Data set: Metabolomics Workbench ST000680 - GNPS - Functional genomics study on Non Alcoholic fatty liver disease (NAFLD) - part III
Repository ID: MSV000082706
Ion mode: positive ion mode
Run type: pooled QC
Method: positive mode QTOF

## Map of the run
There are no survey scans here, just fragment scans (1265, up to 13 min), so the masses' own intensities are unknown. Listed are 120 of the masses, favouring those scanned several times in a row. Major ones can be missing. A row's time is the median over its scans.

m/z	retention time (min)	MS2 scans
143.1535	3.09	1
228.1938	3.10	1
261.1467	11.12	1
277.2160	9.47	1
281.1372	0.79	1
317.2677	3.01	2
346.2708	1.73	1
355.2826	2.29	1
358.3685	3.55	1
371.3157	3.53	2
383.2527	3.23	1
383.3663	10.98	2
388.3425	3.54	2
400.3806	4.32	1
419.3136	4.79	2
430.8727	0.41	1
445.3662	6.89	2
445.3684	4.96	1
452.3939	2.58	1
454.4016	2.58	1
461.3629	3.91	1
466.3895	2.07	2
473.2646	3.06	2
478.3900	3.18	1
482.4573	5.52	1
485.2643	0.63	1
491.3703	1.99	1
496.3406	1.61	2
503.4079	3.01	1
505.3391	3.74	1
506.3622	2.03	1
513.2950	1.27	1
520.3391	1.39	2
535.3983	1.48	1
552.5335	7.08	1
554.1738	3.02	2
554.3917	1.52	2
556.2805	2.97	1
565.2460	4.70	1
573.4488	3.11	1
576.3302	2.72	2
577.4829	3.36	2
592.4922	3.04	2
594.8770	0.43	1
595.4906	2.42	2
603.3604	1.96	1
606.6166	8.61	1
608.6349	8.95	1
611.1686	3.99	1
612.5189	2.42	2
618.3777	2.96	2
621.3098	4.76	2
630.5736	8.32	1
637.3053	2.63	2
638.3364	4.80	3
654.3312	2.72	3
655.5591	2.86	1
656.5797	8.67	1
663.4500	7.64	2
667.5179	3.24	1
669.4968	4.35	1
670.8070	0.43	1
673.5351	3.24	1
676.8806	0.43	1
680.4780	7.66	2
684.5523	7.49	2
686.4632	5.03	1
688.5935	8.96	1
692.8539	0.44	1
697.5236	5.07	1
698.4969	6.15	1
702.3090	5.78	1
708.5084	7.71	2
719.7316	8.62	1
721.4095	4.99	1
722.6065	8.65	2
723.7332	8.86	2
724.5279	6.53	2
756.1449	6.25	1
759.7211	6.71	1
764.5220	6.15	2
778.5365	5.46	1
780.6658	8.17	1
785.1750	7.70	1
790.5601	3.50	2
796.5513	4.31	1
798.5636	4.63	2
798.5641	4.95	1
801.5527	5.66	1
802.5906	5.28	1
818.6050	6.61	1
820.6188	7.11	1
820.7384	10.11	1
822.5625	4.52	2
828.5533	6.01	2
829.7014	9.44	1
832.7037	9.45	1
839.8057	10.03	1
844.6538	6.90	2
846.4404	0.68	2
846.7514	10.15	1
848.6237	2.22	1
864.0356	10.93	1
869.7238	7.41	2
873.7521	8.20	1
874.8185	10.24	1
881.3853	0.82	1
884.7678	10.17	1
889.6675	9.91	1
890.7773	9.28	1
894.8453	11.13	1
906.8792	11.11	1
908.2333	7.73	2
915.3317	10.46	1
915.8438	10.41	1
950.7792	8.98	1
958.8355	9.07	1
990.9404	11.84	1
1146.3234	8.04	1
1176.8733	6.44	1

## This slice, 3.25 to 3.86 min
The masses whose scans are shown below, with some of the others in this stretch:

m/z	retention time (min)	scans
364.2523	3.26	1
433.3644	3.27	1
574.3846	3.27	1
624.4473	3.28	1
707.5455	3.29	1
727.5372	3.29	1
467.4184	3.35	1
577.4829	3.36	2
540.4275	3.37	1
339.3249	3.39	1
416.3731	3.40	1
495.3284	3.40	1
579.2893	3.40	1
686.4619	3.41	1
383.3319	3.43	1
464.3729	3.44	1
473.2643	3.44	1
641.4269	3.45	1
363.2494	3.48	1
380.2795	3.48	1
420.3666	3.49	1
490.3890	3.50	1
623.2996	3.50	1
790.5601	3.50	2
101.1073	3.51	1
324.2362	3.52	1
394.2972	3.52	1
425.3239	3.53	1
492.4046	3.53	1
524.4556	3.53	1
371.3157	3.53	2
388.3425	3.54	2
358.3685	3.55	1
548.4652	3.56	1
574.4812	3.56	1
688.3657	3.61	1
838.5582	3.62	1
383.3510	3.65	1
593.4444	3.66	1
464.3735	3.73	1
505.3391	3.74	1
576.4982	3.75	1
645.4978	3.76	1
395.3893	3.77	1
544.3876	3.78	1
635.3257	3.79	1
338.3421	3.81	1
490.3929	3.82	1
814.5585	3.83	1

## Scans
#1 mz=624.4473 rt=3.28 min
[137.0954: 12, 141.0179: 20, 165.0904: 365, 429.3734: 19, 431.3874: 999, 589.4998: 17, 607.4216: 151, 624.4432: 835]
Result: Likely formula C35H58O8 ([M+NH4]+, ion C35H62NO8+). Likely class: Prenol lipids.
Annotated peaks:
  m/z 165.0904 C10H13O2+
  m/z 431.3874 C29H51O2+
  m/z 607.4216 C35H59O8+
  m/z 624.4432 C35H62NO8+ (precursor)
Candidates for C35H58O8 [M+NH4]+, with the chance of each:
  0.23 Cc1c(C)c2c(c(C)c1OC1OC(C(=O)O)C(O)C(O)C1O)CCC(C)(CCCC(C)CCCC(C)CCCC(C)C)O2 (in silico)
  0.77 other

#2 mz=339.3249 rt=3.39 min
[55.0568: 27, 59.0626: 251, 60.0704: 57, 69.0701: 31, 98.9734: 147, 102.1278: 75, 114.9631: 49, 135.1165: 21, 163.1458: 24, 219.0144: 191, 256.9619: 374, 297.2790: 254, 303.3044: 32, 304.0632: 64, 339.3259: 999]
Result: Losses from the precursor: C3H6 to 297.2790. Low-mass fragments fit 135.1165 C10H15+, 102.1278 C6H16N+, 69.0701 C5H9+. No formula scored well. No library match.

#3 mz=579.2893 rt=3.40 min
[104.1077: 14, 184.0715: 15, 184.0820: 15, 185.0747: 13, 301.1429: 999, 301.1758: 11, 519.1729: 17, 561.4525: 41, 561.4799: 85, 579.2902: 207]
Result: The ion is C32H44NaO8+.

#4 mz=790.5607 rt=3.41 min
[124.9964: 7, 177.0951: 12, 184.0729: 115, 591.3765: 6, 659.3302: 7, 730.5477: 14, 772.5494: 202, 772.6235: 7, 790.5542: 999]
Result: Tentative composition C42H81NO10P+. Likely class: Glycerophospholipids. This scan alone may not settle the call.
Annotated peaks:
  m/z 184.0729 C5H15NO4P+
  m/z 772.5494 C42H79NO9P+
  m/z 790.5542 C42H81NO10P+ (precursor)

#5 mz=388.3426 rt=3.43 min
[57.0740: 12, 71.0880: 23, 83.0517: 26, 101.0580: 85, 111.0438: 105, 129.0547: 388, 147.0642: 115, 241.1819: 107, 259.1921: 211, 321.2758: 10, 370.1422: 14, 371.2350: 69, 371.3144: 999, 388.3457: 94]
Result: [M+NH4]+ of C22H42O4, probably Di(2-ethylhexyl) adipate, CCCCC(CC)COC(=O)CCCCC(=O)OCC(CC)CCCC. Likely class: Fatty Acyls.
Annotated peaks:
  m/z 111.0438 C6H7O2+
  m/z 129.0547 C6H9O3+
  m/z 147.0642 C6H11O4+
  m/z 371.3144 C22H43O4+
  m/z 388.3457 C22H46NO4+ (precursor)
Candidates for C22H42O4 [M+NH4]+, with the chance of each:
  0.85 Di(2-ethylhexyl) adipate, CCCCC(CC)COC(=O)CCCCC(=O)OCC(CC)CCCC
  0.07 Dioctyl adipate, CCCCCCCCOC(=O)CCCCC(=O)OCCCCCCCC
  0.08 other

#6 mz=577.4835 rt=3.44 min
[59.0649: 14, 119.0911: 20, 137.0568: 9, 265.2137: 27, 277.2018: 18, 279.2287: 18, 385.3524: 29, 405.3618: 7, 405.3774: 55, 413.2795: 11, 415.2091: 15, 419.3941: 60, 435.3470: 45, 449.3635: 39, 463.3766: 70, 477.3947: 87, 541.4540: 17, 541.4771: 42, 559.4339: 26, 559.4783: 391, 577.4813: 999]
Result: Tentative composition C36H65O5+. This scan alone may not settle the call.

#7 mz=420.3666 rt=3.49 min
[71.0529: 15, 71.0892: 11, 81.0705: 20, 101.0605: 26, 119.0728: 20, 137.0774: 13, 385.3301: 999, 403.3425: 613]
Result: Likely formula C23H46O5 ([M+NH4]+, ion C23H50NO5+).
Annotated peaks:
  m/z 385.3301 C23H45O4+
  m/z 403.3425 C23H47O5+
Candidates for C23H46O5 [M+NH4]+, with the chance of each:
  0.07 [3-hydroxy-2,2-bis(hydroxymethyl)propyl] octadecanoate, CCCCCCCCCCCCCCCCCC(=O)OCC(CO)(CO)CO
  0.05 CC(C)CCCCCCCCCCCCCCC(=O)OCC(CO)(CO)CO
  0.88 other

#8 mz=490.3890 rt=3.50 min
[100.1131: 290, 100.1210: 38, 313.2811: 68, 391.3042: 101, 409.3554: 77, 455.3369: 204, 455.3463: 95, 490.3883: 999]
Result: Tentative composition C30H52NO4+.

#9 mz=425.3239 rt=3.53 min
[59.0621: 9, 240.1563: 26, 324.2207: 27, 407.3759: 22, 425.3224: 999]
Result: Elutes with scan 7, and the two masses fit one molecule, C23H46O5, as [M+NH4]+ there and [M+Na]+ here. That would make the ion C23H46NaO5+.

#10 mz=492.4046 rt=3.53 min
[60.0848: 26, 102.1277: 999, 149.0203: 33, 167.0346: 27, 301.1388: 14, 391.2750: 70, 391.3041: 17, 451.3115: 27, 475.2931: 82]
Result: Low-mass fragments fit 102.1277 C6H16N+. Candidate ion formulas, none certain: C30H54NO4+, score 0.54. If right, neutral C30H53NO4, [M+H]+. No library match.

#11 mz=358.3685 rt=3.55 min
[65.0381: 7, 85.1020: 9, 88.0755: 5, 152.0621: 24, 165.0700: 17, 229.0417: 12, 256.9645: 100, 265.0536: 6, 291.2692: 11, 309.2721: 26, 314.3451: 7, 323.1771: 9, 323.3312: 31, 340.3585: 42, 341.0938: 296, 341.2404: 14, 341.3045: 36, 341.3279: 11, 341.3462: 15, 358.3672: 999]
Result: Losses from the precursor: H2O to 340.3585, H2O + NH3 to 323.3312. No formula scored well. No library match.

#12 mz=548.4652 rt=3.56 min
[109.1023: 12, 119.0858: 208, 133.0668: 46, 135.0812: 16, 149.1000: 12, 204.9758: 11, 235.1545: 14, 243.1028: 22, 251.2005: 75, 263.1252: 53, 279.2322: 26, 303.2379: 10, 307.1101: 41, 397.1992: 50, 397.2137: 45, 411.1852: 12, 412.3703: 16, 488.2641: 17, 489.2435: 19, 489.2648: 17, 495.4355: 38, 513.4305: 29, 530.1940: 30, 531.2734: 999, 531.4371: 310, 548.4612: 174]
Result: Losses from the precursor: NH3 to 531.4371. Low-mass fragments fit 119.0858 C9H11+. No formula scored well. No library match.

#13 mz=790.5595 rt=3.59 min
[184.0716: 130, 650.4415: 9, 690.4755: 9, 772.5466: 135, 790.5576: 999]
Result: Tentative composition C42H81NO10P+. Likely class: Glycerophospholipids.
Annotated peaks:
  m/z 650.4415 C33H65NO9P+
  m/z 772.5466 C42H79NO9P+
  m/z 790.5576 C42H81NO10P+ (precursor)

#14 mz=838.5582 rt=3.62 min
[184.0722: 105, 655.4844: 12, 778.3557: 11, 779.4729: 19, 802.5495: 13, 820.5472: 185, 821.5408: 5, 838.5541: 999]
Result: Likely formula C46H80NO10P ([M+H]+, ion C46H81NO10P+). Likely class: Glycerophospholipids.
Annotated peaks:
  m/z 184.0722 C5H15NO4P+
  m/z 655.4844 C41H68O4P+
  m/z 820.5472 C46H79NO9P+
  m/z 838.5541 C46H81NO10P+ (precursor)

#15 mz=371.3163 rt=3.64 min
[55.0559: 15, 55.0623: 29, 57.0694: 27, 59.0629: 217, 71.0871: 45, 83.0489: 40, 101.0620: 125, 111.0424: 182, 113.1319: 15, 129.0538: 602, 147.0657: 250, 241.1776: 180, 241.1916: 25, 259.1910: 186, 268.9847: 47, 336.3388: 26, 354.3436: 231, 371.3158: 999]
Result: This mass peaks at the same time as that of scan 5, and together they fit one molecule, C22H42O4, as [M+NH4]+ there and [M+H]+ here. [M+H]+ of C22H42O4; best candidate, uncertain: Di(2-ethylhexyl) adipate, CCCCC(CC)COC(=O)CCCCC(=O)OCC(CC)CCCC. Likely class: Fatty Acyls. This scan alone may not settle the call.
Annotated peaks:
  m/z 57.0694 C4H9+
  m/z 83.0489 C5H7O+
  m/z 129.0538 C6H9O3+
  m/z 147.0657 C6H11O4+
  m/z 259.1910 C14H27O4+
  m/z 371.3158 C22H43O4+ (precursor)
Candidates for C22H42O4 [M+H]+, with the chance of each:
  0.64 Di(2-ethylhexyl) adipate, CCCCC(CC)COC(=O)CCCCC(=O)OCC(CC)CCCC
  0.04 Dioctyl adipate, CCCCCCCCOC(=O)CCCCC(=O)OCCCCCCCC
  0.32 other

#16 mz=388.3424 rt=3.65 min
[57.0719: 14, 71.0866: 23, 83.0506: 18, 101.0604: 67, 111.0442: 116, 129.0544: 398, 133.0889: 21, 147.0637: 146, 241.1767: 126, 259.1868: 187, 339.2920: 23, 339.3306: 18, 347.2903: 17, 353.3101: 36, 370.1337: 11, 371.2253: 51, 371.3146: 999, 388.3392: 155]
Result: Losses from the precursor: NH3 to 371.3146. Candidate ion formulas, none certain: C22H46NO4+, score 0.87. Assuming C22H46NO4+: peaks explained: 371.3146 C22H43O4+, 129.0544 C6H9O3+, 111.0442 C6H7O2+, 101.0604 C5H9O2+. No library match.

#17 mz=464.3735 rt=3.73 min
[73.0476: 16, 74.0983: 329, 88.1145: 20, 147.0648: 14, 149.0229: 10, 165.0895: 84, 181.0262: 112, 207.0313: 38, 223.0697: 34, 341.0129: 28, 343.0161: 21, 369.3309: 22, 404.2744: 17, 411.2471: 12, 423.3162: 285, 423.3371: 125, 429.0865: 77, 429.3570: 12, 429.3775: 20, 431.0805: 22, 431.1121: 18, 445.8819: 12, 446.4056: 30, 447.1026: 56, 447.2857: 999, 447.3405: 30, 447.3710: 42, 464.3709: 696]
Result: Tentative composition C28H50NO4+. This scan alone may not settle the call. Some main peaks are unassigned, so the spectrum may be mixed.

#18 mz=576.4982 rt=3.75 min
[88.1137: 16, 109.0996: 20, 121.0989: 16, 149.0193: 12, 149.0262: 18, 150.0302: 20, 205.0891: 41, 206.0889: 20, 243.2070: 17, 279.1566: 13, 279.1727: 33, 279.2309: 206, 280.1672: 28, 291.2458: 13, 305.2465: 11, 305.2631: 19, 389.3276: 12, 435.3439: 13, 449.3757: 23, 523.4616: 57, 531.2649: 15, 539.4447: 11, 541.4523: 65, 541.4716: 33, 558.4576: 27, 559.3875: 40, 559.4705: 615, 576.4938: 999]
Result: Likely formula C36H62O4 ([M+NH4]+, ion C36H66NO4+).
Annotated peaks:
  m/z 279.1727 C20H23O+
  m/z 279.2309 C18H31O2+
  m/z 559.4705 C36H63O4+
  m/z 576.4938 C36H66NO4+ (precursor)
Candidates for C36H62O4 [M+NH4]+, with the chance of each:
  0.09 CCCCCC1C=CC2C(C=CC(CCCCCCCC(=O)O)C2CCCCCCCC(=O)O)C1CCCCC
  0.03 CCCCCC=CCC=CCC=CCC=CCCCC(=O)OCCCCCCCCCCCCCCCC(=O)O
  0.88 other

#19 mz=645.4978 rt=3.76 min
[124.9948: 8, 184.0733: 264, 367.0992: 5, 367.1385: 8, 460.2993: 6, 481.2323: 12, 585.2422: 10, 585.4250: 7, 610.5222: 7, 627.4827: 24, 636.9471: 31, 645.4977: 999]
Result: SM 30:2;O2, C35H69N2O6P, [M+H]+; sphingomyelin by its class-specific fragments.
Annotated peaks:
  m/z 184.0733 C5H15NO4P+
  m/z 627.4827 C35H68N2O5P+
  m/z 645.4977 C35H70N2O6P+ (precursor)

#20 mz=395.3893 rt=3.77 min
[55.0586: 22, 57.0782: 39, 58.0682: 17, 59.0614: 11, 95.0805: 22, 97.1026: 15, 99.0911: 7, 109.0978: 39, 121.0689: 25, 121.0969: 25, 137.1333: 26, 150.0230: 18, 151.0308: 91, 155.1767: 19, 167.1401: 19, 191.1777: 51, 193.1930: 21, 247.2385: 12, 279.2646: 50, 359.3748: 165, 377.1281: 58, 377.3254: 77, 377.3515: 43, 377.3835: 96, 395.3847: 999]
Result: Low-mass fragments fit 137.1333 C10H17+, 121.0969 C4H13N2O2+, 59.0614 C2H7N2+. No formula scored well. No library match.

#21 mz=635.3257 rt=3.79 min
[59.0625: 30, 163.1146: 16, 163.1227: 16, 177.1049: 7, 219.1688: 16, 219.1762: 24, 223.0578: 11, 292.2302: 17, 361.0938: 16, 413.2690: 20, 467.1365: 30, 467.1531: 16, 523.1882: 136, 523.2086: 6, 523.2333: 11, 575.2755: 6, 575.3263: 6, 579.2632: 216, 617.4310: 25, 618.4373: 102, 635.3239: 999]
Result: Losses from the precursor: C4H8 to 579.2632. Low-mass fragments fit 163.1227 C10H15N2+. No formula scored well. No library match.

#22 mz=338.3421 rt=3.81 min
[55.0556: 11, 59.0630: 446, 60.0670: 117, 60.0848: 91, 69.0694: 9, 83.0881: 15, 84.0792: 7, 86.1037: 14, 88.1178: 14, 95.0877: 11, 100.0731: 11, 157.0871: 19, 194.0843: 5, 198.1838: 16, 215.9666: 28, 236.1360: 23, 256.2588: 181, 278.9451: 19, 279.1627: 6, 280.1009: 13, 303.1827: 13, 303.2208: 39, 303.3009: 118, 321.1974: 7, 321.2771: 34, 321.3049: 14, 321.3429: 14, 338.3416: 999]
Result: Tentative composition C22H44NO+. This scan alone may not settle the call.

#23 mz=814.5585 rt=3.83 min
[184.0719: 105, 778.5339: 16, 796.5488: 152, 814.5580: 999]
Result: Tentative composition C44H81NO10P+. Likely class: Glycerophospholipids.
Annotated peaks:
  m/z 778.5339 C44H77NO8P+
  m/z 796.5488 C44H79NO9P+
  m/z 814.5580 C44H81NO10P+ (precursor)

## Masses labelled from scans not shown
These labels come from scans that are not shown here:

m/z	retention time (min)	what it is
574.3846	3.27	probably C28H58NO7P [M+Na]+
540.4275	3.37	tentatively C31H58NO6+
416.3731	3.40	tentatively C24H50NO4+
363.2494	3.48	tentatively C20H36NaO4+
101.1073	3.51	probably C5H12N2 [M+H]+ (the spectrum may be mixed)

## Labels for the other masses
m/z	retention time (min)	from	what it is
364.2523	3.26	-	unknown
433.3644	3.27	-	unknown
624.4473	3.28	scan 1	probably C35H58O8 [M+NH4]+
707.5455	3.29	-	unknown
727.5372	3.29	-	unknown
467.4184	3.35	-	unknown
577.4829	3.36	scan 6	tentatively C36H65O5+
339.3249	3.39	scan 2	unknown
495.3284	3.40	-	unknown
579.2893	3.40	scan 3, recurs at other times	C32H44NaO8+ (perhaps background, or a peak's tail)
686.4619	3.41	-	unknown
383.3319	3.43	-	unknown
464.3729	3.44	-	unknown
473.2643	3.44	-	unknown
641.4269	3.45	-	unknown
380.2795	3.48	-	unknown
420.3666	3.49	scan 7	probably C23H46O5 [M+NH4]+
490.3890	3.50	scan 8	tentatively C30H52NO4+
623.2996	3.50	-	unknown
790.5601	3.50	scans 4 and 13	tentatively C42H81NO10P+
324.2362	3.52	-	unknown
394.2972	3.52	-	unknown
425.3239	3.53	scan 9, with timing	probably [M+Na]+ of the molecule that gives 420.3666 (C23H46O5)
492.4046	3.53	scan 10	unknown
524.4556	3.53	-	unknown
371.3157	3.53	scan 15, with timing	probably [M+H]+ of the molecule that gives 388.3425 (likely Di(2-ethylhexyl) adipate), usually a lab contaminant
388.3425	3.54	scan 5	likely Di(2-ethylhexyl) adipate, C22H42O4 [M+NH4]+, usually a lab contaminant
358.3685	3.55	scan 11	unknown
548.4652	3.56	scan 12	unknown
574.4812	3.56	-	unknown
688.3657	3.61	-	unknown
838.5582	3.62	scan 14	probably C46H80NO10P [M+H]+
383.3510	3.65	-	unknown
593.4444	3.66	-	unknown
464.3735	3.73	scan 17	tentatively C28H50NO4+ (the spectrum may be mixed)
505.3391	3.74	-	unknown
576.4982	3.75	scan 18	probably C36H62O4 [M+NH4]+
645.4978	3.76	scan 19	SM 30:2;O2, C35H69N2O6P [M+H]+
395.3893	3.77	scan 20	unknown
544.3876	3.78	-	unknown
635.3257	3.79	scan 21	unknown
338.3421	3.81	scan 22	tentatively C22H44NO+
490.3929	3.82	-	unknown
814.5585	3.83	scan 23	tentatively C44H81NO10P+

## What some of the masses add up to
- At 3.49 min, 2 masses probably come from one molecule, C23H46O5: 420.3666 [M+NH4]+ and 425.3239 [M+Na]+.
- At 3.54 min, 2 masses probably come from one molecule, likely Di(2-ethylhexyl) adipate (C22H42O4), usually a lab contaminant: 388.3425 [M+NH4]+ and 371.3157 [M+H]+.